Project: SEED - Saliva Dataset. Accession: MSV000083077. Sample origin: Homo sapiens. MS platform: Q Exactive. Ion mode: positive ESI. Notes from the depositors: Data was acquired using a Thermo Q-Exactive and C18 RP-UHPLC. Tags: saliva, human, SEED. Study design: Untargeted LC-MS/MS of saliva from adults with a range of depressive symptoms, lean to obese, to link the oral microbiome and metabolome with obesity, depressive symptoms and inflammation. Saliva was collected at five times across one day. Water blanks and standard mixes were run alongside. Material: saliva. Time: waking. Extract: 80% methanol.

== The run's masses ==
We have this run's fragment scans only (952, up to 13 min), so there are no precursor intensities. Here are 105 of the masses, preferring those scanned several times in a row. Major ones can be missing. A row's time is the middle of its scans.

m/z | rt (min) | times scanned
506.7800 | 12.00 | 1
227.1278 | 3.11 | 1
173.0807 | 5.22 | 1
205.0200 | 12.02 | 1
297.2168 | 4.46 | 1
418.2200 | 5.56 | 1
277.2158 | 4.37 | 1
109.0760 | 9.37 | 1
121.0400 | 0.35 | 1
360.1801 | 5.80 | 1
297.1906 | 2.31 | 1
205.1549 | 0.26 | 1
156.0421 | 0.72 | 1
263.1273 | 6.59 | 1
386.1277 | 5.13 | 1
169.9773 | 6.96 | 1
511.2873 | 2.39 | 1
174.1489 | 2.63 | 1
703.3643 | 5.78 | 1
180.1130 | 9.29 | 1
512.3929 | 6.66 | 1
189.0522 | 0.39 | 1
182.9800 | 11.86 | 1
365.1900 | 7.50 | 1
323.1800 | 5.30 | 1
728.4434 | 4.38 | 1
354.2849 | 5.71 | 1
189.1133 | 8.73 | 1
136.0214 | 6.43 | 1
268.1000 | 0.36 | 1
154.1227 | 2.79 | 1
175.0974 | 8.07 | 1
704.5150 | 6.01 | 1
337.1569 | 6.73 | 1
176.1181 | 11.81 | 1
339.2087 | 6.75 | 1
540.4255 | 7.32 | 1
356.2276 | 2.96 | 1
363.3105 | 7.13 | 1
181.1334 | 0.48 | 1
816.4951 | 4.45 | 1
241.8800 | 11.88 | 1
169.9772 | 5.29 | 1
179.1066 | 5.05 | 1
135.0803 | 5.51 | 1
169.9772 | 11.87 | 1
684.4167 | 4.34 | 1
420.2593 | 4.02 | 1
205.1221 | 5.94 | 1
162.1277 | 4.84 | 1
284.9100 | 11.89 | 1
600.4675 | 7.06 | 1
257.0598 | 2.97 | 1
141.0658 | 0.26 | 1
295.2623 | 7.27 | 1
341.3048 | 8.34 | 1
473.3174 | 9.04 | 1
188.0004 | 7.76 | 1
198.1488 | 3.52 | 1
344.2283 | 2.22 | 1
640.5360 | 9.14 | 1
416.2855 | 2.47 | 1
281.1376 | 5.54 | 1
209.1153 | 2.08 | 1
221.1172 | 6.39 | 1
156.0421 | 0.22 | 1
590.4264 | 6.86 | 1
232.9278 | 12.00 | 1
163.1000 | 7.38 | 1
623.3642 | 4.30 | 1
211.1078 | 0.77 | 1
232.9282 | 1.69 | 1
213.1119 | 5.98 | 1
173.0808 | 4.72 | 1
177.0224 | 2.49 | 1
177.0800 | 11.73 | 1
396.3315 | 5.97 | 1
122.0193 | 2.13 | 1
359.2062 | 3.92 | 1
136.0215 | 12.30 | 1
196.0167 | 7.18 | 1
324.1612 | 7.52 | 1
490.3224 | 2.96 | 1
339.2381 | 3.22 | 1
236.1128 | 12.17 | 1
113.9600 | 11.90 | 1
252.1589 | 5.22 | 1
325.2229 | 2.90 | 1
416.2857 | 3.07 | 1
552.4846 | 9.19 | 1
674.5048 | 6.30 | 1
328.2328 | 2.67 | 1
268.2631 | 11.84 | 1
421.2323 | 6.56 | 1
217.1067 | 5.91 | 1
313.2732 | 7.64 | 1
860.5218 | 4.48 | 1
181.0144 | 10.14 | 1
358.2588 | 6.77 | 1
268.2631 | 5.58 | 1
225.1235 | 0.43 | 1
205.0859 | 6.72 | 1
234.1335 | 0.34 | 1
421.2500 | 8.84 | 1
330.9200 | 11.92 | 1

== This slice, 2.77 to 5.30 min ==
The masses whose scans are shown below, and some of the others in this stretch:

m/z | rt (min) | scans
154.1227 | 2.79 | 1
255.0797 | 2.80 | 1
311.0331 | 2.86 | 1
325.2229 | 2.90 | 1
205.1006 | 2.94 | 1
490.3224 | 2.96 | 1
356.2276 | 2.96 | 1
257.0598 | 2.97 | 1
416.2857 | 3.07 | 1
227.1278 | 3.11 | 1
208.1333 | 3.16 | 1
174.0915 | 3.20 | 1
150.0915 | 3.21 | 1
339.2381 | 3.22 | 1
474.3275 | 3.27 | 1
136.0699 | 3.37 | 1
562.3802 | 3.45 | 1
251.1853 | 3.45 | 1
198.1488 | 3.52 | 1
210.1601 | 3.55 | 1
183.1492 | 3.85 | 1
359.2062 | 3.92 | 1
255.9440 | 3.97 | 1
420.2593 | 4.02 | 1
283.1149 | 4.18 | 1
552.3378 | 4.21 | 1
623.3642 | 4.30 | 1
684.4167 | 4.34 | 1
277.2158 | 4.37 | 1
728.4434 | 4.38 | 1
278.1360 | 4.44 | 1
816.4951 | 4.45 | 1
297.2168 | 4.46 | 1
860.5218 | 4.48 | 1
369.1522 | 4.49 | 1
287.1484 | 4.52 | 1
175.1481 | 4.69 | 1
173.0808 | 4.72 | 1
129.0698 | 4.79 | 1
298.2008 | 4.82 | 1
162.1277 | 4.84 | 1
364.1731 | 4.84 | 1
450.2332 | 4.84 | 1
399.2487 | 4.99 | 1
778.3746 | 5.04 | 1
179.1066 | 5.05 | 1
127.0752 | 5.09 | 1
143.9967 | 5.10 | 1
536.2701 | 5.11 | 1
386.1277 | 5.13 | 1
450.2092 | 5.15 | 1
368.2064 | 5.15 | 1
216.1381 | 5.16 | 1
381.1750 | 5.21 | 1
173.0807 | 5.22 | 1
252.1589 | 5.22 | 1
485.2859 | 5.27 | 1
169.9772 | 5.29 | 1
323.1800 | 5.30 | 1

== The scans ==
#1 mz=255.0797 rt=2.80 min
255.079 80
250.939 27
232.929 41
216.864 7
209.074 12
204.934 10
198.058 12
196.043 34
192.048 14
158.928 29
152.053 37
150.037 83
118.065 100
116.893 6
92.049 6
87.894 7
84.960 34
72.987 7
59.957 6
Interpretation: Ion C11H15N2O3S+, likely [M+H]+ of C11H14N2O3S; structure open. (p = 0.82).
Fragment ions: 92.049 C6H6N+ (loss of C5H9NO3S); 118.065 C8H8N+ (loss of C3H7NO3S); 150.037 C8H8NS+ (loss of C3H7NO3); 152.053 C8H10NS+ (loss of C3H5NO3); 192.048 C10H10NOS+ (loss of CH5NO2); 196.043 C9H10NO2S+ (loss of C2H5NO); 198.058 C9H12NO2S+ (loss of C2H3NO); 209.074 C10H13N2OS+ (loss of CH2O2); 255.079 C11H15N2O3S+ precursor

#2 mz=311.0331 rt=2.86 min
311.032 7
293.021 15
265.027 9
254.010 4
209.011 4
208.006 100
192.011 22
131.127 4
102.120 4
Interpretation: Best ion formula, uncertain: C12H11N2O6S+. (p = 0.78).
Fragment ions: 192.011 C9H6NO2S+ (loss of C3H5NO4); 208.006 C9H6NO3S+ (loss of C3H5NO3); 265.027 C11H9N2O4S+ (loss of CH2O2); 311.032 C12H11N2O6S+ precursor

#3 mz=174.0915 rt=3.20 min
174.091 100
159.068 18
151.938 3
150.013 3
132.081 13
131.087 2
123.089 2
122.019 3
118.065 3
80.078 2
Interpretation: Ion formula C11H12NO+; adduct and structure open. (p = 0.99).
Structure candidates for C11H11NO [M+H]+, most likely first: 4-Amino-2-methyl-1-naphthol, Cc1cc(N)c2ccccc2c1O 16%; other 84%
Fragment ions: 118.065 C8H8N+ (loss of C3H4O); 132.081 C9H10N+ (loss of C2H2O); 159.068 C10H9NO+•; 174.091 C11H12NO+ precursor

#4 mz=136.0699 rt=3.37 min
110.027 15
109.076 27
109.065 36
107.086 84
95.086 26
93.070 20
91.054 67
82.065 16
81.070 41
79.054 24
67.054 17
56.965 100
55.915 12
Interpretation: No confident match or formula.

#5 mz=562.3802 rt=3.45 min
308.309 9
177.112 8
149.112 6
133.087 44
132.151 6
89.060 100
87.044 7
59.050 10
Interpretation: Ion C25H56NO12+, likely [M+NH4]+ of C25H52O12; structure open. (p = 0.97). Likely class: Organooxygen compounds.
Structure candidates for C25H52O12 [M+NH4]+, most likely first: CC(C)OCCOCCOCCOCCOCCOCCOCCOCCOCCOCCOCCO 6%; CCOCCOCCOCCOCCOCCOCCOCCOCCOCCOCCOCCOC 5%; CC(COCCOCCOCCOCCOCCO)OCC(C)OCC(C)OCCOCCOCCO (in silico) 4%; other 85%
Fragment ions: 59.050 C3H7O+; 87.044 C4H7O2+; 89.060 C4H9O2+; 133.087 C6H13O3+; 177.112 C8H17O4+

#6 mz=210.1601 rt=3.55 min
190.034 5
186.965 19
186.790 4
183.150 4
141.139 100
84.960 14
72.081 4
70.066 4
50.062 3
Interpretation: Fragments with one fitting formula: 141.139 C8H17N2+. Formula candidates: C11H20N3O+ 0.29.

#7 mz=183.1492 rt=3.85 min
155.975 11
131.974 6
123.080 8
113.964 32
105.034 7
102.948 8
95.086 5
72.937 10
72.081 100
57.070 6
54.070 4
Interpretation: Best ion formula, uncertain: C10H19N2O+. (p = 0.75).
Fragment ions: 57.070 C4H9+ (loss of C6H10N2O); 72.081 C4H10N+ (loss of C6H9NO); 95.086 C7H11+ (loss of C3H8N2O); 123.080 C8H11O+ (loss of C2H8N2)

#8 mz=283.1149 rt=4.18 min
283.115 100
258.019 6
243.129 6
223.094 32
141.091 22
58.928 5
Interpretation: Ion formula C12H20NaO6+; adduct and structure open. (p = 0.97).
Fragment ions: 141.091 C8H13O2+ (loss of C4H7NaO4); 223.094 C10H16NaO4+ (loss of C2H4O2); 283.115 C12H20NaO6+ precursor

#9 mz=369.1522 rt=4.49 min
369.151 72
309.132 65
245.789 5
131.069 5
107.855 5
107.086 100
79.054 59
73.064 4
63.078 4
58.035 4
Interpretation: Ion C16H26NaO8+, likely [M+Na]+ of C16H26O8; structure open. (p = 0.96).
Structure candidates for C16H26O8 [M+Na]+, most likely first: 3,6,8-triacetyloxyoctyl acetate, CC(=O)OCCC(CCC(CCOC(C)=O)OC(C)=O)OC(C)=O 36%; [6-acetyloxy-2,5-bis(acetyloxymethyl)hexyl] acetate, CC(=O)OCC(CCC(COC(C)=O)COC(C)=O)COC(C)=O 7%; (3,5,6-triacetyloxy-2-methylheptyl) acetate, CC(=O)OCC(C)C(CC(OC(C)=O)C(C)OC(C)=O)OC(C)=O 6%; other 51%
Fragment ions: 79.054 C6H7+; 107.086 C8H11+; 131.069 C6H11O3+; 309.132 C14H22NaO6+ (loss of C2H4O2); 369.151 C16H26NaO8+ precursor

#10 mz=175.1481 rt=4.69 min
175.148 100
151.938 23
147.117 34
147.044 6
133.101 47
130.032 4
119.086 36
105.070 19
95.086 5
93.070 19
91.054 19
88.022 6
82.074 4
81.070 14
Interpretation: Ion formula C13H19+; adduct and structure open. May be an in-source fragment. (p = 1.00).
Fragment ions: 81.070 C6H9+ (loss of C7H10); 91.054 C7H7+ (loss of C6H12); 93.070 C7H9+ (loss of C6H10); 95.086 C7H11+ (loss of C6H8); 105.070 C8H9+ (loss of C5H10); 119.086 C9H11+ (loss of C4H8); 133.101 C10H13+ (loss of C3H6); 147.117 C11H15+ (loss of C2H4); 175.148 C13H19+ precursor

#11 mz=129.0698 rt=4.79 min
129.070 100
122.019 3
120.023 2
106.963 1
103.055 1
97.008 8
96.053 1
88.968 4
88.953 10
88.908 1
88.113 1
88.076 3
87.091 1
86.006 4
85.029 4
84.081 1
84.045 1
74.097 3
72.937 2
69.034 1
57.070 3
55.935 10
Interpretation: Best ion formula, uncertain: C10H9+. May be an in-source fragment.

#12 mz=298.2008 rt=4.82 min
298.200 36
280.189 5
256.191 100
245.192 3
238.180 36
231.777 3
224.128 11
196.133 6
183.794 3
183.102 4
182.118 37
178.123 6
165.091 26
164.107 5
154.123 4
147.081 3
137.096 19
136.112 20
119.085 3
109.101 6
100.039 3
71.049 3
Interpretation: Best ion formula, uncertain: C16H28NO4+. (p = 0.81).
Fragment ions: 109.101 C8H13+ (loss of C8H15NO4); 136.112 C9H14N+ (loss of C7H14O4); 137.096 C9H13O+ (loss of C7H15NO3); 164.107 C10H14NO+ (loss of C6H14O3); 165.091 C10H13O2+ (loss of C6H15NO2); 178.123 C11H16NO+ (loss of C5H12O3); 182.118 C10H16NO2+ (loss of C6H12O2); 183.102 C10H15O3+ (loss of C6H13NO); 196.133 C11H18NO2+ (loss of C5H10O2); 224.128 C12H18NO3+ (loss of C4H10O); 238.180 C14H24NO2+ (loss of C2H4O2); 256.191 C14H26NO3+ (loss of C2H2O); 298.200 C16H28NO4+ precursor

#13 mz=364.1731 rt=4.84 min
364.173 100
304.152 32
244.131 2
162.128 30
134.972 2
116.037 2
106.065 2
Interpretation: Best ion formula, uncertain: C17H27NNaO6+. (p = 0.71).
Fragment ions: 106.065 C7H8N+; 162.128 C11H16N+; 244.131 C13H19NNaO2+ (loss of C4H8O4); 304.152 C15H23NNaO4+ (loss of C2H4O2); 364.173 C17H27NNaO6+ precursor

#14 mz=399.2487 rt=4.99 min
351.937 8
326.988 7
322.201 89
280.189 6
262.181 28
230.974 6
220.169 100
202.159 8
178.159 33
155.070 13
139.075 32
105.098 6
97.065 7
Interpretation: Formula candidates: C20H35N2O6+ 0.73. Top candidate: [M+H]+ of C20H34N2O6. Assuming C20H35N2O6+: fragments: 322.201 C18H28NO4+, 262.181 C16H24NO2+, 220.169 C14H22NO+, 202.159 C14H20N+, 178.159 C12H20N+, 155.070 C8H11O3+, 139.075 C8H11O2+, 97.065 C6H9O+.

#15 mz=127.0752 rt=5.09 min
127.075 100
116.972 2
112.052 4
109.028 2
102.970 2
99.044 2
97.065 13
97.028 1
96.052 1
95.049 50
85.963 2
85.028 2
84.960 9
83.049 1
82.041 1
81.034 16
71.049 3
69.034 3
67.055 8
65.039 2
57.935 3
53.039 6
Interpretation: Ion C7H11O2+, likely [M+H]+ of C7H10O2; structure open. (p = 0.75).
Fragment ions: 53.039 C4H5+ (loss of C3H6O2); 65.039 C5H5+ (loss of C2H6O2); 67.055 C5H7+ (loss of C2H4O2); 69.034 C4H5O+ (loss of C3H6O); 71.049 C4H7O+ (loss of C3H4O); 81.034 C5H5O+ (loss of C2H6O); 95.049 C6H7O+ (loss of CH4O); 97.065 C6H9O+ (loss of CH2O); 127.075 C7H11O2+ precursor

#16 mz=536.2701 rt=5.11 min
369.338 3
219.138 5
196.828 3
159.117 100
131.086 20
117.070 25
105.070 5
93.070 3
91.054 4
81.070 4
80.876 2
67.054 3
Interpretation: Ion C24H42NO12+; neutral C24H38O12, RDBE 6; structure open.
Fragment ions: 81.070 C6H9+; 105.070 C8H9+; 117.070 C9H9+; 131.086 C10H11+; 159.117 C12H15+; 219.138 C14H19O2+

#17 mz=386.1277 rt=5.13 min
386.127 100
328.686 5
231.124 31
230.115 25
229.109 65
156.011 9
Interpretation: Ion C18H20N5O3S+, likely [M+H]+ of C18H19N5O3S; structure open. (p = 0.91).
Structure candidates for C18H19N5O3S [M+H]+, most likely first: Nc1ccc(S(=O)(=O)Nc2nc3ccccc3nc2N2CCOCC2)cc1 26%; other 74%
Fragment ions: 156.011 C6H6NO2S+; 229.109 C12H13N4O+ (loss of C6H7NO2S); 230.115 C12H14N4O+•; 231.124 C12H15N4O+ (loss of C6H5NO2S); 386.127 C18H20N5O3S+ precursor

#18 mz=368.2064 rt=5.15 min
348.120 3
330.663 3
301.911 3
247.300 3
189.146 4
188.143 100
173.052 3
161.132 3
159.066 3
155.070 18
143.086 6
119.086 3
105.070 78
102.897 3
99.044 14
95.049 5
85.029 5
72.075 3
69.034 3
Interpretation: Best ion formula, uncertain: C19H30NO6+. (p = 0.82).
Fragment ions: 85.029 C4H5O2+; 95.049 C6H7O+; 99.044 C5H7O2+; 105.070 C8H9+; 143.086 C11H11+; 155.070 C8H11O3+; 188.143 C13H18N+ (loss of C6H12O6)

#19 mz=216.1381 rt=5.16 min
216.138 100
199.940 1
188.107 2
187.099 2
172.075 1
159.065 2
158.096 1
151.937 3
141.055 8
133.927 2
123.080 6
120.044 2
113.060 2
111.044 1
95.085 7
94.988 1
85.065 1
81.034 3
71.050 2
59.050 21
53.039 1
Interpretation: Ion formula C14H18NO+; adduct and structure open. (p = 0.99).
Fragment ions: 53.039 C4H5+ (loss of C10H13NO); 59.050 C3H7O+ (loss of C11H11N); 71.050 C4H7O+ (loss of C10H11N); 81.034 C5H5O+ (loss of C9H13N); 85.065 C5H9O+ (loss of C9H9N); 95.085 C7H11+ (loss of C7H7NO); 120.044 C7H6NO+ (loss of C7H12); 123.080 C8H11O+ (loss of C6H7N); 158.096 C11H12N+ (loss of C3H6O); 172.075 C11H10NO+ (loss of C3H8); 187.099 C12H13NO+•; 188.107 C12H14NO+ (loss of C2H4); 216.138 C14H18NO+ precursor

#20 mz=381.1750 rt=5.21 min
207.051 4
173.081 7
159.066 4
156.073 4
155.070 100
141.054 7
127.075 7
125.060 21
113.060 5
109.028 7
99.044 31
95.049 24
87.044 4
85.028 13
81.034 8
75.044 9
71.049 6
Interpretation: Ion formula C16H29O10+; adduct and structure open. (p = 0.98).
Fragment ions: 71.049 C4H7O+; 75.044 C3H7O2+; 81.034 C5H5O+; 85.028 C4H5O2+; 95.049 C6H7O+; 99.044 C5H7O2+; 109.028 C6H5O2+; 113.060 C6H9O2+; 125.060 C7H9O2+; 127.075 C7H11O2+; 141.054 C7H9O3+; 155.070 C8H11O3+; 173.081 C8H13O4+

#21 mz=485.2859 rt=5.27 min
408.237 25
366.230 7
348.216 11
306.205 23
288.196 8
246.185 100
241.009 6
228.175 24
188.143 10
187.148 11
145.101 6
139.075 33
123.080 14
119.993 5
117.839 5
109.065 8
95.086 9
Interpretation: Ion C24H41N2O8+, likely [M+NH4]+ of C24H37NO8; structure open. (p = 0.77).
Fragment ions: 95.086 C7H11+; 109.065 C7H9O+; 119.993 C2H2NO5+; 123.080 C8H11O+; 139.075 C8H11O2+; 145.101 C11H13+; 187.148 C14H19+; 188.143 C13H18N+; 228.175 C16H22N+; 241.009 C8H5N2O7+; 246.185 C16H24NO+; 288.196 C18H26NO2+ (loss of C6H15NO6); 348.216 C20H30NO4+ (loss of C4H11NO4); 408.237 C22H34NO6+ (loss of C2H7NO2)

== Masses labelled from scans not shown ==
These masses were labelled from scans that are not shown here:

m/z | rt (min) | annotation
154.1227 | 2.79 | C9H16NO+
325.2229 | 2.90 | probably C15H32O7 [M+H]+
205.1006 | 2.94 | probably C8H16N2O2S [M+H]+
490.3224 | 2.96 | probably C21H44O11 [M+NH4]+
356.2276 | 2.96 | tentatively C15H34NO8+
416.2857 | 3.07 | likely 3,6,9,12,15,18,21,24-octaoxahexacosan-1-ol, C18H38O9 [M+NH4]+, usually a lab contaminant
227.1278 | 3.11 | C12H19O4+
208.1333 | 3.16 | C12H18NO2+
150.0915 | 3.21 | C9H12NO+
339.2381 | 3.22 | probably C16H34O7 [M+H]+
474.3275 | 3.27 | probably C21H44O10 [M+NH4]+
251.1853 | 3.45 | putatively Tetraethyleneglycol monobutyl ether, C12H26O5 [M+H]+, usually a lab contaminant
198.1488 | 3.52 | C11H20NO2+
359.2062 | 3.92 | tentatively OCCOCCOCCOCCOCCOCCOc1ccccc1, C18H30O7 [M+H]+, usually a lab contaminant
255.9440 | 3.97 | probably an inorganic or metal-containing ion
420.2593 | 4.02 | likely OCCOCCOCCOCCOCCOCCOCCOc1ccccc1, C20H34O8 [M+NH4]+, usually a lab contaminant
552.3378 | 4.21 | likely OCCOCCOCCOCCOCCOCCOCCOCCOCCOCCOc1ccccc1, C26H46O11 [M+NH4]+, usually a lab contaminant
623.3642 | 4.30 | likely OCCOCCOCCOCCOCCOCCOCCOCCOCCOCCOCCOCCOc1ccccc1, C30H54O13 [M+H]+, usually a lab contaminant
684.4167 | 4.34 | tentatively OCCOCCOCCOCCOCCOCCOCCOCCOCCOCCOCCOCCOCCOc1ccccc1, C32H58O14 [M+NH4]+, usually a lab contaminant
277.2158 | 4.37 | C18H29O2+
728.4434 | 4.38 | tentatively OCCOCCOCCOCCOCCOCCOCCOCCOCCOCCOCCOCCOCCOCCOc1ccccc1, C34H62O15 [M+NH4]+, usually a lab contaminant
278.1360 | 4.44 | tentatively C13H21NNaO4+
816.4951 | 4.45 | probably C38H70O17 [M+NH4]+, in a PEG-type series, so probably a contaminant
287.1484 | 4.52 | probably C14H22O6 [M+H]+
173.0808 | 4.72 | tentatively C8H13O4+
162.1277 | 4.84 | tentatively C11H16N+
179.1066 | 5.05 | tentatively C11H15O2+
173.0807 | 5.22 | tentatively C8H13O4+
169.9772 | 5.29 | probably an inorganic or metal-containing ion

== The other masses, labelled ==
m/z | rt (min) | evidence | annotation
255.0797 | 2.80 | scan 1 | probably C11H14N2O3S [M+H]+
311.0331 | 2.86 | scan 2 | tentatively C12H11N2O6S+
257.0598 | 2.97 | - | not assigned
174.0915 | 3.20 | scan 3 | C11H12NO+
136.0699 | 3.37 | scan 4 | not assigned
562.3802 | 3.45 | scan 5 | probably C25H52O12 [M+NH4]+
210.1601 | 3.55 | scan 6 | not assigned
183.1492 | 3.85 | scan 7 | tentatively C10H19N2O+
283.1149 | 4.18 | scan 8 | C12H20NaO6+
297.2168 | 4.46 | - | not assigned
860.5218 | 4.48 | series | likely a PEG-type polymer or detergent, one of a series with steps of C2H4O
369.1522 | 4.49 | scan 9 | probably C16H26O8 [M+Na]+
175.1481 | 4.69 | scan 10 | C13H19+
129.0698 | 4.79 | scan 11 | tentatively C10H9+
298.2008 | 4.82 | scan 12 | tentatively C16H28NO4+
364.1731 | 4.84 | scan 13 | tentatively C17H27NNaO6+
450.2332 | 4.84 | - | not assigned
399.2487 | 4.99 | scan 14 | not assigned
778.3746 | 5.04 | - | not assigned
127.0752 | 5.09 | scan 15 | probably C7H10O2 [M+H]+
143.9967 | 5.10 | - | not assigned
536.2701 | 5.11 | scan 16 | C24H42NO12+
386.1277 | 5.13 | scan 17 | probably C18H19N5O3S [M+H]+
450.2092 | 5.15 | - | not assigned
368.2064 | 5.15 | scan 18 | tentatively C19H30NO6+
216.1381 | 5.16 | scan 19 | C14H18NO+
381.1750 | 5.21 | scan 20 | C16H29O10+
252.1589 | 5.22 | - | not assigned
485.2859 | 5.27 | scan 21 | probably C24H37NO8 [M+NH4]+
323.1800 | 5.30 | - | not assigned